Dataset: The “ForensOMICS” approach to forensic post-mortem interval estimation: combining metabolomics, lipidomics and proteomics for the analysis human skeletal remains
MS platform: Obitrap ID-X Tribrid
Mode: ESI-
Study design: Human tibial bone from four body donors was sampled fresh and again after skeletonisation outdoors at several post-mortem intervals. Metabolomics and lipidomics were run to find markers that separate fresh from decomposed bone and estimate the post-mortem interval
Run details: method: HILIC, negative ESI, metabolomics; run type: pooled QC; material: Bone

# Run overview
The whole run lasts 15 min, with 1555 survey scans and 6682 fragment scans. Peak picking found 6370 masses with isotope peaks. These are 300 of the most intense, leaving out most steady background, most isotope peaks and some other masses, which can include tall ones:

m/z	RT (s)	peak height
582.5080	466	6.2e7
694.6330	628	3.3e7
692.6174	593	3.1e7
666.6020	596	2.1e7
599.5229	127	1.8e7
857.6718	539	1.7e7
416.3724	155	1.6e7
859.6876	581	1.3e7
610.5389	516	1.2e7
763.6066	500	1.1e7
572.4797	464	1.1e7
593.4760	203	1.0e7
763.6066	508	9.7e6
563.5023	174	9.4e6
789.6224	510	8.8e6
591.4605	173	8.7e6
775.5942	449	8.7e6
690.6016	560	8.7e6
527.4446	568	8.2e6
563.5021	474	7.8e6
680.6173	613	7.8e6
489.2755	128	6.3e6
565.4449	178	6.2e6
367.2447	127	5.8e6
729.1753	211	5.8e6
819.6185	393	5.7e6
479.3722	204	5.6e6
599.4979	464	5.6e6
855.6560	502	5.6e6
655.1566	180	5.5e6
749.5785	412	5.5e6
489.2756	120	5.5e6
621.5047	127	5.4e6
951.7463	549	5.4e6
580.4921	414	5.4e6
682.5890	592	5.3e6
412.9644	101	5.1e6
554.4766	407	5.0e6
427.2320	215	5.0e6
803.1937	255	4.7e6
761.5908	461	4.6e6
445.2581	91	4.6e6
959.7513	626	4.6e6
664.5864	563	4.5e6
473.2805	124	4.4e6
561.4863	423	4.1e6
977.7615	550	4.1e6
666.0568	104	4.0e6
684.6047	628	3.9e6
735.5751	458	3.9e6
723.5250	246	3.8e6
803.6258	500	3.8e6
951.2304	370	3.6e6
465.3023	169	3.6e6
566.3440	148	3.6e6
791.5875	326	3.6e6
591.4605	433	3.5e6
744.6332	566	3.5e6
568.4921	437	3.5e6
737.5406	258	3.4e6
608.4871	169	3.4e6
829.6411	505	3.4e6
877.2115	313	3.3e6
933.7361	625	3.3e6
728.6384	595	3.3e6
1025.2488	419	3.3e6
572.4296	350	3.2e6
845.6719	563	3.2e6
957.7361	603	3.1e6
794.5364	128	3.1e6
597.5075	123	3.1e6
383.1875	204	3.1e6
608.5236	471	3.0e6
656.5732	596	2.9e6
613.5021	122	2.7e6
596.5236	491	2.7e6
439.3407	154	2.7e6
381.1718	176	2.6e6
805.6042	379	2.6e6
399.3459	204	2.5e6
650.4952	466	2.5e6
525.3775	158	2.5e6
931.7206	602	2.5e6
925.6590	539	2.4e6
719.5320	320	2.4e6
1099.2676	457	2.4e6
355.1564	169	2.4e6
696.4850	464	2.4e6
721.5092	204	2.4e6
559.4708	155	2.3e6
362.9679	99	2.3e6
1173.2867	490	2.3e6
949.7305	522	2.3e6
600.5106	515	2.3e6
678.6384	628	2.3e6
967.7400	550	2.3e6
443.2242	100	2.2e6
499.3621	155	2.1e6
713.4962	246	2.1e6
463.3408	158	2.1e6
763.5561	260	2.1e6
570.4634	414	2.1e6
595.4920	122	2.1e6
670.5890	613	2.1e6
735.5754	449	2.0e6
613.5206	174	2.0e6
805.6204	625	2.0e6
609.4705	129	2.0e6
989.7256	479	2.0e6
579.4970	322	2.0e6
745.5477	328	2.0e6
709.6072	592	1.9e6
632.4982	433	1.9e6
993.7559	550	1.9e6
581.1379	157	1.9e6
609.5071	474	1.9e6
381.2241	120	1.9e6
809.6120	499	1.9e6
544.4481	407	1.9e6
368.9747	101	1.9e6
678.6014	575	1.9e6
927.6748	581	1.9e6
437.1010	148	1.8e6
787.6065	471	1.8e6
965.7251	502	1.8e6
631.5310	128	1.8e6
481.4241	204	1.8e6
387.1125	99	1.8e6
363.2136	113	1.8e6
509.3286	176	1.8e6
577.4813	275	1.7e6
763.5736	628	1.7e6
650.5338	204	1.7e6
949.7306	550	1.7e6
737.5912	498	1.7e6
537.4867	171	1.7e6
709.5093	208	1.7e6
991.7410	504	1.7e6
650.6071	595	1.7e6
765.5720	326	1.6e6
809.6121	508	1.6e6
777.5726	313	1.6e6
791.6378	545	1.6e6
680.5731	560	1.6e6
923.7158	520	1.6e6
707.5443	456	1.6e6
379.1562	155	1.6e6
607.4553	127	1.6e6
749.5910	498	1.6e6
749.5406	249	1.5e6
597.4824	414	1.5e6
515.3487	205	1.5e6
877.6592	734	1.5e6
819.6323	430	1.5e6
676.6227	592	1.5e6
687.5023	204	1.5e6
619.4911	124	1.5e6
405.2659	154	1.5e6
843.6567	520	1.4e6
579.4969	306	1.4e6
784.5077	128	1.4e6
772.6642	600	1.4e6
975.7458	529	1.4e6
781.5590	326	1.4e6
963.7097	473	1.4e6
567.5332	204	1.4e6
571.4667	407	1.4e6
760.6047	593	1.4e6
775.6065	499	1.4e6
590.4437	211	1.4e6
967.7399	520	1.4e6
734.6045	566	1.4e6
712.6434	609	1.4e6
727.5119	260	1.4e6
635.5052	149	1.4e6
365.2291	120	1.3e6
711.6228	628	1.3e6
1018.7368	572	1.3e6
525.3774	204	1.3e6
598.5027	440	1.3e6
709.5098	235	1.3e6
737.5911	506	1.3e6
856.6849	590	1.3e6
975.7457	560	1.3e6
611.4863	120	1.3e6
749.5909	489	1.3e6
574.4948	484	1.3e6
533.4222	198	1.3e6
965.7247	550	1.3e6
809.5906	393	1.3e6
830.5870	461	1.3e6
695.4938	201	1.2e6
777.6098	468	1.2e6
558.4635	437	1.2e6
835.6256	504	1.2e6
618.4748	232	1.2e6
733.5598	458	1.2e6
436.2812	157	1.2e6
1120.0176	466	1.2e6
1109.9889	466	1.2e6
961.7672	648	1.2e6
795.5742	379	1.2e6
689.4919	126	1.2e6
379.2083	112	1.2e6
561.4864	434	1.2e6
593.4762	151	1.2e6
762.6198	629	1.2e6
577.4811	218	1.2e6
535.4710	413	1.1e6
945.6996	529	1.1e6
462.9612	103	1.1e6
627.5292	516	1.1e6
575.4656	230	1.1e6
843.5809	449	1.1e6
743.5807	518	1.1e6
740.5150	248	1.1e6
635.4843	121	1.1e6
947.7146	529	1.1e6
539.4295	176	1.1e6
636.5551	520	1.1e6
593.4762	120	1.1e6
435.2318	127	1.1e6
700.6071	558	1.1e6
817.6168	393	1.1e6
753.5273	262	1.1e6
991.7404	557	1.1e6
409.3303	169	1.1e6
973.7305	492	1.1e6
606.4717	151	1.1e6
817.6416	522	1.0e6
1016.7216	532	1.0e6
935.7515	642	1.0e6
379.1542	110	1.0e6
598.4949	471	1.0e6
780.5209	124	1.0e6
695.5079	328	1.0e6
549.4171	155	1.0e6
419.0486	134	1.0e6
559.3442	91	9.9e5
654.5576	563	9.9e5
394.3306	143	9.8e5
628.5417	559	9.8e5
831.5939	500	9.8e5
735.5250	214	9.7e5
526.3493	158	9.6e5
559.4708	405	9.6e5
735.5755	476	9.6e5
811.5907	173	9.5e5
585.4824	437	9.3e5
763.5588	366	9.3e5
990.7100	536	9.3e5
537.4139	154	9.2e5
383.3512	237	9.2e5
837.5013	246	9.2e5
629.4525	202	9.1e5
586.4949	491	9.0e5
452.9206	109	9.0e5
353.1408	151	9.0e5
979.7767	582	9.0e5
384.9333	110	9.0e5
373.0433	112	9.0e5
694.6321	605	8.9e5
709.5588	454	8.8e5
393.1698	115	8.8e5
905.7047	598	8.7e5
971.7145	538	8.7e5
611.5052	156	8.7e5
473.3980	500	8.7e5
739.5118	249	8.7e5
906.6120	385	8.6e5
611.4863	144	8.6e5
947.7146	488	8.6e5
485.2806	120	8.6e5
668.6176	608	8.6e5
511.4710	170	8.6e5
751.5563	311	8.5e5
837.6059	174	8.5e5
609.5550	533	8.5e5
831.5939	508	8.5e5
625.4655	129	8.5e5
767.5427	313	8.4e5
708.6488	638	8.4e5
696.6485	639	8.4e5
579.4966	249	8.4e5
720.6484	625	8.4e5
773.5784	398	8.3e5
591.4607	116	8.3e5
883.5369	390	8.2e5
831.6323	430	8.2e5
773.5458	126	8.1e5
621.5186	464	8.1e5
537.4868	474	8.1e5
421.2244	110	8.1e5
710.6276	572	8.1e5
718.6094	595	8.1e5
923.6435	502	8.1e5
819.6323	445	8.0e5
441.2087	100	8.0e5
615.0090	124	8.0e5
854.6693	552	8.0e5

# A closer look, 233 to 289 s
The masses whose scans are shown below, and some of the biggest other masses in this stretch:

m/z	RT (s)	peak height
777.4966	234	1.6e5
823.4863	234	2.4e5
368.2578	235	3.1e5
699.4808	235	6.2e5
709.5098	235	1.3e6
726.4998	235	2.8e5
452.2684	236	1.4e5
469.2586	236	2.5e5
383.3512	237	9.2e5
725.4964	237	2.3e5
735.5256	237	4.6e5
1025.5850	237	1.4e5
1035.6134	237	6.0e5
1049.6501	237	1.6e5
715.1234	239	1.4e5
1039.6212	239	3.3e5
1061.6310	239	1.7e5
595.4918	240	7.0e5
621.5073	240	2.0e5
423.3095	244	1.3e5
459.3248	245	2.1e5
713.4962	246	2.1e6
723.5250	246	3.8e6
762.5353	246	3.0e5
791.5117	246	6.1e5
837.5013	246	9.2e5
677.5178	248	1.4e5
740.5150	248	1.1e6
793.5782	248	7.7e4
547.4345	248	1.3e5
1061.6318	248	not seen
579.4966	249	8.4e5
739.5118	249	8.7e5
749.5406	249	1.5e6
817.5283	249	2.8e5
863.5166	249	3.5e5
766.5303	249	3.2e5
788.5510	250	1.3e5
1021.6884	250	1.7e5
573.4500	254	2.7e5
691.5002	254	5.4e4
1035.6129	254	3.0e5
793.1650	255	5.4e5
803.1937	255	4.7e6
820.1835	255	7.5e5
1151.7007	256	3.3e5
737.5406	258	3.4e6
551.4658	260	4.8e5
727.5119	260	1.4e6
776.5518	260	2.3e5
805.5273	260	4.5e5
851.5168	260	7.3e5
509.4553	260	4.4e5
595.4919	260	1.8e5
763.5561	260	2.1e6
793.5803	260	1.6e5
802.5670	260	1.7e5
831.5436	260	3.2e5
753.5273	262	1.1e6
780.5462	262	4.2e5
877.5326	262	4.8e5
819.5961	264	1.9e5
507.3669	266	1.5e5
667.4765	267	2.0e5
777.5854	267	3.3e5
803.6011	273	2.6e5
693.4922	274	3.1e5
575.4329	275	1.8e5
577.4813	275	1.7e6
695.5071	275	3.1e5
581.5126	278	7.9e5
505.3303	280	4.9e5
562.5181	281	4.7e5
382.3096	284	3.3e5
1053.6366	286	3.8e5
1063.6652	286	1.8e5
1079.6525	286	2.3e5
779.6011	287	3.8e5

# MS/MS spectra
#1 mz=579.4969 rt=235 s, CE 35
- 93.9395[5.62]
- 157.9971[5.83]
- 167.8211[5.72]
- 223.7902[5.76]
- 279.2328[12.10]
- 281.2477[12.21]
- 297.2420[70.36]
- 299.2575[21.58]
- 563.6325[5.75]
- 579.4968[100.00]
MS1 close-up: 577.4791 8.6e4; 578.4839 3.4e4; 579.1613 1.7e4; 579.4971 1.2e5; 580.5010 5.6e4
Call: Ion C36H67O5-, likely [M-H]- of C36H68O5; structure open. Confidence 0.79.
Peaks: 279.2328 = C18H31O2- | 281.2477 = C18H33O2- | 297.2420 = C18H33O3- | 299.2575 = C18H35O3- | 579.4968 = precursor
Candidates for C36H68O5 [M-H]-, with the chance of each: 0.06 12-[(Z,12R)-12-hydroxyoctadec-9-enoyl]oxyoctadecanoic acid, CCCCCCC(O)CC=CCCCCCCCC(=O)OC(CCCCCC)CCCCCCCCCCC(=O)O | 0.04 10-[(E)-17-carboxyheptadec-6-en-9-yl]oxyoctadecanoic acid, CCCCCC=CCC(CCCCCCCCC(=O)O)OC(CCCCCCCC)CCCCCCCCC(=O)O | 0.90 none of these

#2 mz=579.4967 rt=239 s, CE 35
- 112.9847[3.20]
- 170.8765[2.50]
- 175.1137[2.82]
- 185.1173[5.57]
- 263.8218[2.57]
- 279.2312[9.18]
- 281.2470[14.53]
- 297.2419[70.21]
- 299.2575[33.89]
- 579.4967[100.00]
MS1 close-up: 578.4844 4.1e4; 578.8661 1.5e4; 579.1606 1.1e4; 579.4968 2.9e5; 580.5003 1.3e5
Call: Best ion formula, uncertain: C36H67O5-. Confidence 0.81.
Peaks: 175.1137 = C12H15O- | 185.1173 = C10H17O3- | 279.2312 = C18H31O2- | 281.2470 = C18H33O2- | 297.2419 = C18H33O3- | 299.2575 = C18H35O3- | 579.4967 = precursor

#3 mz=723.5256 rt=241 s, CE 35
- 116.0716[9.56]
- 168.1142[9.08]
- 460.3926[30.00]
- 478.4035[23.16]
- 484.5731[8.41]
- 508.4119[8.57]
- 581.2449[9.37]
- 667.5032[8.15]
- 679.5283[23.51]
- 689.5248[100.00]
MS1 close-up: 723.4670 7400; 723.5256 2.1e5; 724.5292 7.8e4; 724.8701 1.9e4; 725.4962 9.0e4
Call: Ranked ion formulas (unconfirmed): C39H71N4O8- 0.10.

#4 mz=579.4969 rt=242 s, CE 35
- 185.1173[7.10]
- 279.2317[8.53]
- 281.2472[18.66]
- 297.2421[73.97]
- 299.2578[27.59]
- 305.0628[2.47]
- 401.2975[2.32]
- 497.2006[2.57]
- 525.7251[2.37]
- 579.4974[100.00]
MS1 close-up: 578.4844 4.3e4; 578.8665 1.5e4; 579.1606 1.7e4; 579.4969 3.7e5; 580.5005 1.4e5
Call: Best ion formula, uncertain: C36H67O5-. Confidence 0.81.
Peaks: 185.1173 = C10H17O3- | 279.2317 = C18H31O2- | 281.2472 = C18H33O2- | 297.2421 = C18H33O3- | 299.2578 = C18H35O3- | 579.4974 = precursor

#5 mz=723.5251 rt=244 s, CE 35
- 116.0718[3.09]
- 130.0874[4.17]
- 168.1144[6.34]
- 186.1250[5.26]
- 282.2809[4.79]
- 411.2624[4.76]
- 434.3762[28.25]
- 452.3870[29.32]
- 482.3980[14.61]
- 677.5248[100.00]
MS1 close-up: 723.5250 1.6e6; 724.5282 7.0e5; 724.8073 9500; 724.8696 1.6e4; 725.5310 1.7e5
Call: Best ion formula, uncertain: C39H71N4O8-. Confidence 0.61.
Peaks: 130.0874 = C6H12NO2- | 168.1144 = C8H14N3O- | 186.1250 = C8H16N3O2- | 282.2809 = C18H36NO- | 411.2624 = C20H35N4O5- | 434.3762 = C26H48N3O2- | 677.5248 = C38H69N4O6-

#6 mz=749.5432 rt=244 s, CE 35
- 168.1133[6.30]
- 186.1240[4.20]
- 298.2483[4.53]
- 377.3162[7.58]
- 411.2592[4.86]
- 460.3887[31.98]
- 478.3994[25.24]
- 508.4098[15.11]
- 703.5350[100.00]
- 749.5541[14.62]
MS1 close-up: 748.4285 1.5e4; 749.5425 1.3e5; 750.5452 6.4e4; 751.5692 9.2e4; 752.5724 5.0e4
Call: Best ion formula, uncertain: C41H73N4O8-. Confidence 0.55.
Peaks: 168.1133 = C8H14N3O- | 186.1240 = C8H16N3O2- | 298.2483 = C16H32N3O2- | 411.2592 = C20H35N4O5- | 460.3887 = C28H50N3O2- | 703.5350 = C40H71N4O6-

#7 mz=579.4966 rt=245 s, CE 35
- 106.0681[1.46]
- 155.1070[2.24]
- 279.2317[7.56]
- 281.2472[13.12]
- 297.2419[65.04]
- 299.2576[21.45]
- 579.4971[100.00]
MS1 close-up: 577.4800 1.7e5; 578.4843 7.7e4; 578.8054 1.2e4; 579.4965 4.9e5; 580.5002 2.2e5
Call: Best ion formula, uncertain: C36H67O5-. Confidence 0.81. Class: Fatty Acyls.
Peaks: 279.2317 = C18H31O2- | 281.2472 = C18H33O2- | 297.2419 = C18H33O3- | 299.2576 = C18H35O3- | 579.4971 = precursor

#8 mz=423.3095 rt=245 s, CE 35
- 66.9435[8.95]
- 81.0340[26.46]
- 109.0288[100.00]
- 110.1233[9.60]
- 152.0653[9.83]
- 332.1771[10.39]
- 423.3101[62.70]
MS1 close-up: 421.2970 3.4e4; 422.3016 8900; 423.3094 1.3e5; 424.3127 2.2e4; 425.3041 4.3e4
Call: Best ion formula, uncertain: C25H43O5-. This scan alone may not settle the call. Confidence 0.70.
Peaks: 81.0340 = C5H5O- | 109.0288 = C6H5O2- | 423.3101 = precursor

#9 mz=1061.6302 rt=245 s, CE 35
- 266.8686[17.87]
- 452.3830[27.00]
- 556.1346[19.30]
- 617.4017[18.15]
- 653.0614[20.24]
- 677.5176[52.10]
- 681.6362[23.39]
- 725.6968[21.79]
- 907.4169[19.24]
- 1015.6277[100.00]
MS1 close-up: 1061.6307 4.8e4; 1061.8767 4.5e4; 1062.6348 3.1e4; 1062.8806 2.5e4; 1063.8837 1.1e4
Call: Mass differences fit CH2O2 to 1015.6277.

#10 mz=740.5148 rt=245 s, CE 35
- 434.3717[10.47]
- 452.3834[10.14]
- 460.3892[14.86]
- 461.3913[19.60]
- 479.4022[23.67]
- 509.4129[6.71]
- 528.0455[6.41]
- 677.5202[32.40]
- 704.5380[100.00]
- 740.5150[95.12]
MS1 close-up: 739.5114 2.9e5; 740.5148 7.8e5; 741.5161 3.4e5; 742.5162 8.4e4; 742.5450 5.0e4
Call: Comes out with scan 5, and together they fit one molecule, C38H70N4O6, as [M+HCOO]- there and [M+NO3]- here. Without that clue: Mass differences fit HCl to 704.5380.

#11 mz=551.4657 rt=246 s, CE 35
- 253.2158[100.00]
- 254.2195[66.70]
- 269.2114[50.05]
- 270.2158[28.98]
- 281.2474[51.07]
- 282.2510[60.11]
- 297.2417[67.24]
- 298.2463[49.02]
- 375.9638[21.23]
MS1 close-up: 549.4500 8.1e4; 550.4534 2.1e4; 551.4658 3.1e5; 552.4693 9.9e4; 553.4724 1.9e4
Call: Best ion formula, uncertain: C34H63O5-. Confidence 0.86.
Peaks: 253.2158 = C16H29O2- | 269.2114 = C16H29O3- | 281.2474 = C18H33O2- | 297.2417 = C18H33O3-

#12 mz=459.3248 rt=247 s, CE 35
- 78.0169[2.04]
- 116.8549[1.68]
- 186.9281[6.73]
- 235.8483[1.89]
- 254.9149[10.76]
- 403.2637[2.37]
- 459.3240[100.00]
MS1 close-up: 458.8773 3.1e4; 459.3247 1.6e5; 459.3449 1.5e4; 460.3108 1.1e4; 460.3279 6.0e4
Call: Best ion formula, uncertain: C32H43O2-. Another ion of the same compound would help confirm this.

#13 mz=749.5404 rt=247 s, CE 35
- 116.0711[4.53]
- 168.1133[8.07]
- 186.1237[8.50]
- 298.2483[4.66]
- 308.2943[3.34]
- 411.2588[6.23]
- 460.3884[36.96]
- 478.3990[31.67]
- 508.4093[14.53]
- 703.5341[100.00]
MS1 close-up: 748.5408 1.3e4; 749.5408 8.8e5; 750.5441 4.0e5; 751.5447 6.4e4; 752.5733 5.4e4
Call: Best ion formula, uncertain: C41H73N4O8-. Confidence 0.55.
Peaks: 116.0711 = C5H10NO2- | 168.1133 = C8H14N3O- | 186.1237 = C8H16N3O2- | 298.2483 = C16H32N3O2- | 411.2588 = C20H35N4O5- | 460.3884 = C28H50N3O2- | 703.5341 = C40H71N4O6-

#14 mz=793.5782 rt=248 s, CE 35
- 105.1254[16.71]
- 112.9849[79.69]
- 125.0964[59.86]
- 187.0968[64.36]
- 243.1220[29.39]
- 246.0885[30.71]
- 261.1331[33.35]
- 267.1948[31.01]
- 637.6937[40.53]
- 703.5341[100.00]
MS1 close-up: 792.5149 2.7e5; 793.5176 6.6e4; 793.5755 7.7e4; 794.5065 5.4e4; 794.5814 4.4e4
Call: Ion C46H81O10-, likely [M-H]- of C46H82O10; structure open. Confidence 0.82. Class: Glycerolipids. This scan alone may not settle the call.
Peaks: 125.0964 = C8H13O- | 187.0968 = C9H15O4- | 243.1220 = C12H19O5- | 261.1331 = C12H21O6- | 267.1948 = C16H27O3-

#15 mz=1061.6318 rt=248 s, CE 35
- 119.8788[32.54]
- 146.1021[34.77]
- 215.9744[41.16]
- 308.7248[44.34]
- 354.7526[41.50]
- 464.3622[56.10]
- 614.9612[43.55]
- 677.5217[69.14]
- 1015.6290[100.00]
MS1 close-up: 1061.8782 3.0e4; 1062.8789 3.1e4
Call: Best ion formula, uncertain: C58H94O15P-.

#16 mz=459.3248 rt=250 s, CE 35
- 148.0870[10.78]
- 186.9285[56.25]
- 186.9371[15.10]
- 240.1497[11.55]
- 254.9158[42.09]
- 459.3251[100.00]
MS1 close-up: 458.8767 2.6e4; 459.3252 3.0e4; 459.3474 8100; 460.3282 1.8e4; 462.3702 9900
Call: Best ion formula, uncertain: C32H43O2-. Another ion of the same compound would help confirm this. Some main peaks are unassigned, so the spectrum may be mixed. The spectrum may be mixed.

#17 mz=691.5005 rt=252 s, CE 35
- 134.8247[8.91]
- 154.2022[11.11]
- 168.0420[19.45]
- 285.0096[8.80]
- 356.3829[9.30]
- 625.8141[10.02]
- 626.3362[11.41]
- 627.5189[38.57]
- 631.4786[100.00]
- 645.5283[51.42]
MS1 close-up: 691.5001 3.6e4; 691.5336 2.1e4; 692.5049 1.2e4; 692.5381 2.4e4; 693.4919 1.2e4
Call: sphingomyelin; SM 30:1;O2; C35H71N2O6P; [M+HCOO]-. Only the total of carbons and double bonds is known.
Peaks: 168.0420 = C4H11NO4P- | 631.4786 = C34H68N2O6P-

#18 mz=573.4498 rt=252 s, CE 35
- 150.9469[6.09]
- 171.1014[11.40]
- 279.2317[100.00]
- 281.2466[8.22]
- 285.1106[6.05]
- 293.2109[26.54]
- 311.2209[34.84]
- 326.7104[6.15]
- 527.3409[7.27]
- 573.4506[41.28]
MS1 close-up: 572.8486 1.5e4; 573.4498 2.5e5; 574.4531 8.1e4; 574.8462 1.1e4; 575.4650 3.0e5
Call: The ion is C36H61O5-. Confidence 1.00.
Peaks: 171.1014 = C9H15O3- | 279.2317 = C18H31O2- | 281.2466 = C18H33O2- | 293.2109 = C18H29O3- | 311.2209 = C18H31O4- | 573.4506 = precursor

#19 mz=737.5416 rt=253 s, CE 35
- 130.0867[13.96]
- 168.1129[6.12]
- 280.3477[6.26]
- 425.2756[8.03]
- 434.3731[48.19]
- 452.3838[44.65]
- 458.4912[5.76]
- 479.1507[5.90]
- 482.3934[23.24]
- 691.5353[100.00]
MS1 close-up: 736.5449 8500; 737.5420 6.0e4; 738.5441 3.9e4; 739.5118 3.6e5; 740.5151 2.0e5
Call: The ion is C40H73N4O8-. Confidence 0.95.
Peaks: 130.0867 = C6H12NO2- | 168.1129 = C8H14N3O- | 425.2756 = C21H37N4O5- | 434.3731 = C26H48N3O2- | 482.3934 = C27H52N3O4- | 691.5353 = C39H71N4O6-

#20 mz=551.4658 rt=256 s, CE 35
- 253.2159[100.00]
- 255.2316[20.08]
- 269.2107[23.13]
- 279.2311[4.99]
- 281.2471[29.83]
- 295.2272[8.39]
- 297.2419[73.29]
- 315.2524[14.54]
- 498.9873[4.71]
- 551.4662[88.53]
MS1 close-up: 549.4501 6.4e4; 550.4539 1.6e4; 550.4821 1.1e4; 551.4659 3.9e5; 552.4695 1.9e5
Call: The ion is C34H63O5-. Confidence 1.00. Class: Fatty Acyls.
Peaks: 253.2159 = C16H29O2- | 255.2316 = C16H31O2- | 269.2107 = C16H29O3- | 279.2311 = C18H31O2- | 281.2471 = C18H33O2- | 295.2272 = C18H31O3- | 297.2419 = C18H33O3- | 315.2524 = C18H35O4- | 551.4662 = precursor

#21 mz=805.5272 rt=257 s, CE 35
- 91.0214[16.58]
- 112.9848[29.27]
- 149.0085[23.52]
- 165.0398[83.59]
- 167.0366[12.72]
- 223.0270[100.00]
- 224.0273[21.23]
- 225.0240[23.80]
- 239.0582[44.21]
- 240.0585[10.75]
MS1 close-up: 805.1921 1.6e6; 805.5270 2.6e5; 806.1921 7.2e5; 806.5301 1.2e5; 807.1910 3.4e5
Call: Elutes with scan 19, and the two masses fit one molecule, C39H72N4O6, as [M+HCOO]- there and [M+HCOO+HCOONa]- here. The ion is then C41H74N4NaO10-.
Peaks: 112.9848 = C2H2NaO4-

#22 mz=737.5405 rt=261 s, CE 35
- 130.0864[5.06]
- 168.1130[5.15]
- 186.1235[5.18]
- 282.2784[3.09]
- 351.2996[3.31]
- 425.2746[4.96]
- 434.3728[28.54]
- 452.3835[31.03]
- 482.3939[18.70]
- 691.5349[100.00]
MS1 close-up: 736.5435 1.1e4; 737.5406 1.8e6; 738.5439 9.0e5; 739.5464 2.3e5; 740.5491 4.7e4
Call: The ion is C40H73N4O8-. Confidence 0.95.
Peaks: 130.0864 = C6H12NO2- | 168.1130 = C8H14N3O- | 186.1235 = C8H16N3O2- | 425.2746 = C21H37N4O5- | 434.3728 = C26H48N3O2- | 452.3835 = C26H50N3O3- | 691.5349 = C39H71N4O6-

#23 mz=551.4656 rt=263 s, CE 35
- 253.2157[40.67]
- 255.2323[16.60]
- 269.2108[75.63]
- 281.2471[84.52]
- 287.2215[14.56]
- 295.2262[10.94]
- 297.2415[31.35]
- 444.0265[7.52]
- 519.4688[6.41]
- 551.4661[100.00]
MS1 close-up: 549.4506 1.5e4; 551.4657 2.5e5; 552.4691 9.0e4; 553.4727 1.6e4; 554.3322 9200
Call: The ion is C34H63O5-. Confidence 1.00. Class: Fatty Acyls.
Peaks: 253.2157 = C16H29O2- | 255.2323 = C16H31O2- | 269.2108 = C16H29O3- | 281.2471 = C18H33O2- | 287.2215 = C16H31O4- | 295.2262 = C18H31O3- | 297.2415 = C18H33O3- | 551.4661 = precursor

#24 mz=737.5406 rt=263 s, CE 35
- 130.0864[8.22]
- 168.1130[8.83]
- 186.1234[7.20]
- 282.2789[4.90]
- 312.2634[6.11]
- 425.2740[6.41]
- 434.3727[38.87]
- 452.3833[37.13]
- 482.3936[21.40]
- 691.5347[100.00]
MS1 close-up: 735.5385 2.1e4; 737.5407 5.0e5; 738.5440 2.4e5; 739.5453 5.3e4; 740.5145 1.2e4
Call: The ion is C40H73N4O8-. Confidence 0.95.
Peaks: 130.0864 = C6H12NO2- | 168.1130 = C8H14N3O- | 186.1234 = C8H16N3O2- | 282.2789 = C18H36NO- | 312.2634 = C17H34N3O2- | 425.2740 = C21H37N4O5- | 434.3727 = C26H48N3O2- | 452.3833 = C26H50N3O3- | 482.3936 = C27H52N3O4- | 691.5347 = C39H71N4O6-

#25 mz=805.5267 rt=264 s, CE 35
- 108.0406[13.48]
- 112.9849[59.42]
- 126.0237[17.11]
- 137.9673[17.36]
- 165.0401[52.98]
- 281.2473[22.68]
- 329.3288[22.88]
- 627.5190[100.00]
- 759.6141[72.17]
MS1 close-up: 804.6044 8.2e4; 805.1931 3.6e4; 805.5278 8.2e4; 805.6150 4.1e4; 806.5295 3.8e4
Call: Elutes with scan 19, and the two masses fit one molecule, C39H72N4O6, as [M+HCOO]- there and [M+HCOO+HCOONa]- here. That would make the ion C41H74N4NaO10-.
Peaks: 112.9849 = C2H2NaO4- | 329.3288 = C18H41N4O-

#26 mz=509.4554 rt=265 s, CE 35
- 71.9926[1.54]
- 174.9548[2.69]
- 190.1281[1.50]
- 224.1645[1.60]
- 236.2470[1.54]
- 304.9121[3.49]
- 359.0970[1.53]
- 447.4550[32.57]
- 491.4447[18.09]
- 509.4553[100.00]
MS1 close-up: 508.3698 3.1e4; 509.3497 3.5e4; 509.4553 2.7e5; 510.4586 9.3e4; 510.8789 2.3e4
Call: Ion C32H61O4-, likely [M-H]- of C32H62O4; structure open. Confidence 0.96. Class: Fatty Acyls.
Peaks: 447.4550 = C31H59O- | 491.4447 = C32H59O3- | 509.4553 = precursor
Candidates for C32H62O4 [M-H]-, with the chance of each: 0.30 dotriacontanedioic acid, O=C(O)CCCCCCCCCCCCCCCCCCCCCCCCCCCCCCC(=O)O | 0.04 15,16-dimethyltriacontanedioic acid, CC(CCCCCCCCCCCCCC(=O)O)C(C)CCCCCCCCCCCCCC(=O)O | 0.66 none of these

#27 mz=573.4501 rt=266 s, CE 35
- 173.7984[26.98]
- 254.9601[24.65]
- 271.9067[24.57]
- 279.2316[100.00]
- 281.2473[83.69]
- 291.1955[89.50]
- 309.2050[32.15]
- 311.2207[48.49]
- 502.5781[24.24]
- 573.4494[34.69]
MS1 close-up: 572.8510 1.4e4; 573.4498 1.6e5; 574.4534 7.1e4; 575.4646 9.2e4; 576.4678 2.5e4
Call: Ion C34H62NaO5-, likely [M+Na-2H]- of C34H64O5; structure open. Confidence 0.92. Class: Fatty Acyls. Another ion of the same compound would help confirm this.

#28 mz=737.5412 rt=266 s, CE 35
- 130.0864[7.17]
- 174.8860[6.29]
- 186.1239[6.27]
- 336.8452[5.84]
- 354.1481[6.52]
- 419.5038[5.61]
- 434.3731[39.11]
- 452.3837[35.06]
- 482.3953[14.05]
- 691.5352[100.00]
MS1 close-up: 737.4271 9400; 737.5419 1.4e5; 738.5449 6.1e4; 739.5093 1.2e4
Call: The ion is C40H73N4O8-. Confidence 0.95.
Peaks: 130.0864 = C6H12NO2- | 186.1239 = C8H16N3O2- | 354.1481 = C24H20NO2- | 434.3731 = C26H48N3O2- | 691.5352 = C39H71N4O6-

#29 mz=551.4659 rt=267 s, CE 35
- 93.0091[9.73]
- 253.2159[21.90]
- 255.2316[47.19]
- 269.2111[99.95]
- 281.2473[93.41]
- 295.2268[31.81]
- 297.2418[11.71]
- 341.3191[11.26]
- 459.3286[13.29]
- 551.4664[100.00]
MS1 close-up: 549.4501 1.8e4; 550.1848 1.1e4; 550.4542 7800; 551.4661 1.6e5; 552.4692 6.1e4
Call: The ion is C34H63O5-. Confidence 1.00. Class: Fatty Acyls.
Peaks: 253.2159 = C16H29O2- | 255.2316 = C16H31O2- | 269.2111 = C16H29O3- | 281.2473 = C18H33O2- | 295.2268 = C18H31O3- | 297.2418 = C18H33O3- | 551.4664 = precursor

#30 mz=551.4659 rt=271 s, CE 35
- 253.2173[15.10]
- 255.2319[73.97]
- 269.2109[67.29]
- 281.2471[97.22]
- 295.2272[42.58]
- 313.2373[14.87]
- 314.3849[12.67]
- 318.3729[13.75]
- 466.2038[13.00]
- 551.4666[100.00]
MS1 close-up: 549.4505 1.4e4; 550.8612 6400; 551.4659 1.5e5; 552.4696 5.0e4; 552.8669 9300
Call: The ion is C34H63O5-. Confidence 1.00.
Peaks: 253.2173 = C16H29O2- | 255.2319 = C16H31O2- | 269.2109 = C16H29O3- | 281.2471 = C18H33O2- | 295.2272 = C18H31O3- | 313.2373 = C18H33O4- | 551.4666 = precursor

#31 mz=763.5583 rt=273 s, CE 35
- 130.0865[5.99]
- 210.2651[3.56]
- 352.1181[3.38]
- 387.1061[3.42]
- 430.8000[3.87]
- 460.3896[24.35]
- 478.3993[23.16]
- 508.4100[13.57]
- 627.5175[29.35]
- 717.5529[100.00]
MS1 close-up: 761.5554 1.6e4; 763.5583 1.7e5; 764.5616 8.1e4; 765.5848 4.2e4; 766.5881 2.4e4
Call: Best ion formula, uncertain: C40H80N2O9P-. This scan alone may not settle the call. Confidence 0.76.
Peaks: 130.0865 = C6H12NO2- | 460.3896 = C26H55NO3P- | 478.3993 = C26H57NO4P- | 508.4100 = C27H59NO5P- | 717.5529 = C39H78N2O7P-

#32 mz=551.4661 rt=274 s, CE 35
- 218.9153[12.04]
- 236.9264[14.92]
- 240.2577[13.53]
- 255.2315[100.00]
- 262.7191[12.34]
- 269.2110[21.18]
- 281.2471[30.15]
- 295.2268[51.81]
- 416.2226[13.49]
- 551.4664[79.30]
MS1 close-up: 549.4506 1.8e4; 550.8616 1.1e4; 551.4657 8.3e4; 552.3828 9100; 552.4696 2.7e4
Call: The ion is C34H63O5-. Confidence 1.00. Class: Fatty Acyls.
Peaks: 255.2315 = C16H31O2- | 269.2110 = C16H29O3- | 281.2471 = C18H33O2- | 295.2268 = C18H31O3- | 551.4664 = precursor

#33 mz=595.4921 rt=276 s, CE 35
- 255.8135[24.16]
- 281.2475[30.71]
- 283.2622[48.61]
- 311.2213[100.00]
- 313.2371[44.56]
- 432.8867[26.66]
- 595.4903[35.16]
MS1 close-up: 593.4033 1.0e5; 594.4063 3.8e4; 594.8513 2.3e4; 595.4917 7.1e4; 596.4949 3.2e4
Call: The ion is C36H67O6-. Confidence 0.99.
Peaks: 281.2475 = C18H33O2- | 283.2622 = C18H35O2- | 311.2213 = C18H31O4- | 313.2371 = C18H33O4- | 595.4903 = precursor

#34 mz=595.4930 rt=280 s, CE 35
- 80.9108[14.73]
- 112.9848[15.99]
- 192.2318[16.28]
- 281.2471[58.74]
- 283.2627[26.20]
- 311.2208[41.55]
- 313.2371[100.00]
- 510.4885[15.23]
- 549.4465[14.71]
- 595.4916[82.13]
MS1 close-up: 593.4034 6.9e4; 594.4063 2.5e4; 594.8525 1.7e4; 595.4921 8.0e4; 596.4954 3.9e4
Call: Best ion formula, uncertain: C36H67O6-. Confidence 0.86.
Peaks: 281.2471 = C18H33O2- | 283.2627 = C18H35O2- | 311.2208 = C18H31O4- | 313.2371 = C18H33O4- | 549.4465 = C34H61O5- | 595.4916 = precursor

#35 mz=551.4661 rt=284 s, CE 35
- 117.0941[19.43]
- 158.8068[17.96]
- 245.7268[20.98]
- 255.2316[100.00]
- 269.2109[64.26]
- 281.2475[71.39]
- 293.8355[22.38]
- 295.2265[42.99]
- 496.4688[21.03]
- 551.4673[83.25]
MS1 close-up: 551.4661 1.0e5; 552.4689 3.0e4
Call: Ion C34H63O5-, likely [M-H]- of C34H64O5; structure open. Confidence 0.91.
Peaks: 255.2316 = C16H31O2- | 269.2109 = C16H29O3- | 281.2475 = C18H33O2- | 295.2265 = C18H31O3- | 551.4673 = precursor

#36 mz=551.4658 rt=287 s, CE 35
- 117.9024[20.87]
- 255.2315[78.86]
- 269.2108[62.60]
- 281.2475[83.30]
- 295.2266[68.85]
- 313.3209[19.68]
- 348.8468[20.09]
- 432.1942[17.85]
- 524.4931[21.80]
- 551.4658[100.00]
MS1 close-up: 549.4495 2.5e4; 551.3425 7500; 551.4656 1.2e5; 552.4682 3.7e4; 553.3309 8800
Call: Ion C34H63O5-, likely [M-H]- of C34H64O5; structure open. Confidence 0.91.
Peaks: 255.2315 = C16H31O2- | 269.2108 = C16H29O3- | 281.2475 = C18H33O2- | 295.2266 = C18H31O3- | 551.4658 = precursor

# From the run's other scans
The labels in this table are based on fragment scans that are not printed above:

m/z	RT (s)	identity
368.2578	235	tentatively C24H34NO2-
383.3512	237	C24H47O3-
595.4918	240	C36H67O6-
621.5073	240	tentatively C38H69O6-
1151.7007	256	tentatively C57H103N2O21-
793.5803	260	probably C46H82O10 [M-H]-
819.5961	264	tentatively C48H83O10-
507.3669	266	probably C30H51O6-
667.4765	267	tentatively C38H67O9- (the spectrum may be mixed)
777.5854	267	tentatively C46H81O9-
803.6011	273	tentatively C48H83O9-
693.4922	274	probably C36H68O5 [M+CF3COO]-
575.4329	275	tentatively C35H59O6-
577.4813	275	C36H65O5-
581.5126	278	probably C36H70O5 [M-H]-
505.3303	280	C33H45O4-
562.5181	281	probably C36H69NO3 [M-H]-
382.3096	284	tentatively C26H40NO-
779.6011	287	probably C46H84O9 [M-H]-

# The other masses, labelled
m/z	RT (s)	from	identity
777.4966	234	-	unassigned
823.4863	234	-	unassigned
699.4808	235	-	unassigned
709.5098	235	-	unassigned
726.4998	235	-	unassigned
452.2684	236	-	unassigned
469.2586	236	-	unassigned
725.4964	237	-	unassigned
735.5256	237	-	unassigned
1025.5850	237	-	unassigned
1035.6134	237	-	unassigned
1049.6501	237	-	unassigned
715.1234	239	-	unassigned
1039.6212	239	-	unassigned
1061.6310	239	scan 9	unassigned
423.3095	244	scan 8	tentatively C25H43O5-
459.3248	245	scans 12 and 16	tentatively C32H43O2-
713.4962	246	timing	probably [M+Cl]- of the molecule that gives 723.5250 (tentatively C38H70N4O6)
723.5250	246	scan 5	tentatively C39H71N4O8-, which with 677.5178, 713.4962, 740.5150 and 791.5117 fits [M+HCOO]- of C38H70N4O6
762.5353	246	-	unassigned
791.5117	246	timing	probably [M+HCOO+HCOONa]- of the molecule that gives 723.5250 (tentatively C38H70N4O6)
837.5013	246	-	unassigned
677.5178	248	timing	probably [M-H]- of the molecule that gives 723.5250 (tentatively C38H70N4O6)
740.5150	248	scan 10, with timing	probably [M+NO3]- of the molecule that gives 723.5250 (tentatively C38H70N4O6)
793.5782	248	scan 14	probably C46H82O10 [M-H]-
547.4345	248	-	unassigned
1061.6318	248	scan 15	tentatively C58H94O15P- (not in the survey scan, so doubtful)
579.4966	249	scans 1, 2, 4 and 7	probably C36H68O5 [M-H]-
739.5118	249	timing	probably [M+Cl]- of the molecule that gives 749.5406 (tentatively C40H72N4O6)
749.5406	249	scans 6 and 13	tentatively C41H73N4O8-, which with 739.5118, 766.5303 and 817.5283 fits [M+HCOO]- of C40H72N4O6
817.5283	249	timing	probably [M+HCOO+HCOONa]- of the molecule that gives 749.5406 (tentatively C40H72N4O6)
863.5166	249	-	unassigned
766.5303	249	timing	probably [M+NO3]- of the molecule that gives 749.5406 (tentatively C40H72N4O6)
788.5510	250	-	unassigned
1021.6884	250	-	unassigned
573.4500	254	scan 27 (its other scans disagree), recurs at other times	probably C34H64O5 [M+Na-2H]- (perhaps background, or a peak's tail)
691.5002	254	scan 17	SM 30:1;O2, C35H71N2O6P [M+HCOO]-
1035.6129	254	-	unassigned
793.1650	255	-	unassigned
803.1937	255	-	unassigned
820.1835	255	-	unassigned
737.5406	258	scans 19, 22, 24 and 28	C40H73N4O8-, which with 727.5119 and 805.5273 fits [M+HCOO]- of C39H72N4O6
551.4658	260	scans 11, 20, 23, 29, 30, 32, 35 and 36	probably C34H64O5 [M-H]-
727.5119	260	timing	probably [M+Cl]- of the molecule that gives 737.5406 (C39H72N4O6)
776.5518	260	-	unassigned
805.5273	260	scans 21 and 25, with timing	probably [M+HCOO+HCOONa]- of the molecule that gives 737.5406 (C39H72N4O6)
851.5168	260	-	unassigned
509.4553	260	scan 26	probably C32H62O4 [M-H]-
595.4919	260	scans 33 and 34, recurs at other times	C36H67O6- (perhaps background, or a peak's tail)
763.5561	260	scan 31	tentatively C40H80N2O9P-, which with 753.5273, 780.5462 and 831.5436 fits [M+HCOO]- of C39H79N2O7P
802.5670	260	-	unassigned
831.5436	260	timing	probably [M+HCOO+HCOONa]- of the molecule that gives 763.5561 (tentatively C39H79N2O7P)
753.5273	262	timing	probably [M+Cl]- of the molecule that gives 763.5561 (tentatively C39H79N2O7P)
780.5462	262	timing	probably [M+NO3]- of the molecule that gives 763.5561 (tentatively C39H79N2O7P)
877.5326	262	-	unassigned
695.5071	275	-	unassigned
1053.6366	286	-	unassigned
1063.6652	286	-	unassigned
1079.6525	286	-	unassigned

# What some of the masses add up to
- At 246 s, 5 masses probably come from one molecule, C38H70N4O6: 723.5250 [M+HCOO]-, 677.5178 [M-H]-, 713.4962 [M+Cl]-, 740.5150 [M+NO3]- and 791.5117 [M+HCOO+HCOONa]-.
- At 249 s, 4 masses probably come from one molecule, C40H72N4O6: 749.5406 [M+HCOO]-, 739.5118 [M+Cl]-, 766.5303 [M+NO3]- and 817.5283 [M+HCOO+HCOONa]-.
- At 258 s, 3 masses probably come from one molecule, C39H72N4O6: 737.5406 [M+HCOO]-, 727.5119 [M+Cl]- and 805.5273 [M+HCOO+HCOONa]-.
- At 260 s, 4 masses probably come from one molecule, C39H79N2O7P: 763.5561 [M+HCOO]-, 753.5273 [M+Cl]-, 780.5462 [M+NO3]- and 831.5436 [M+HCOO+HCOONa]-.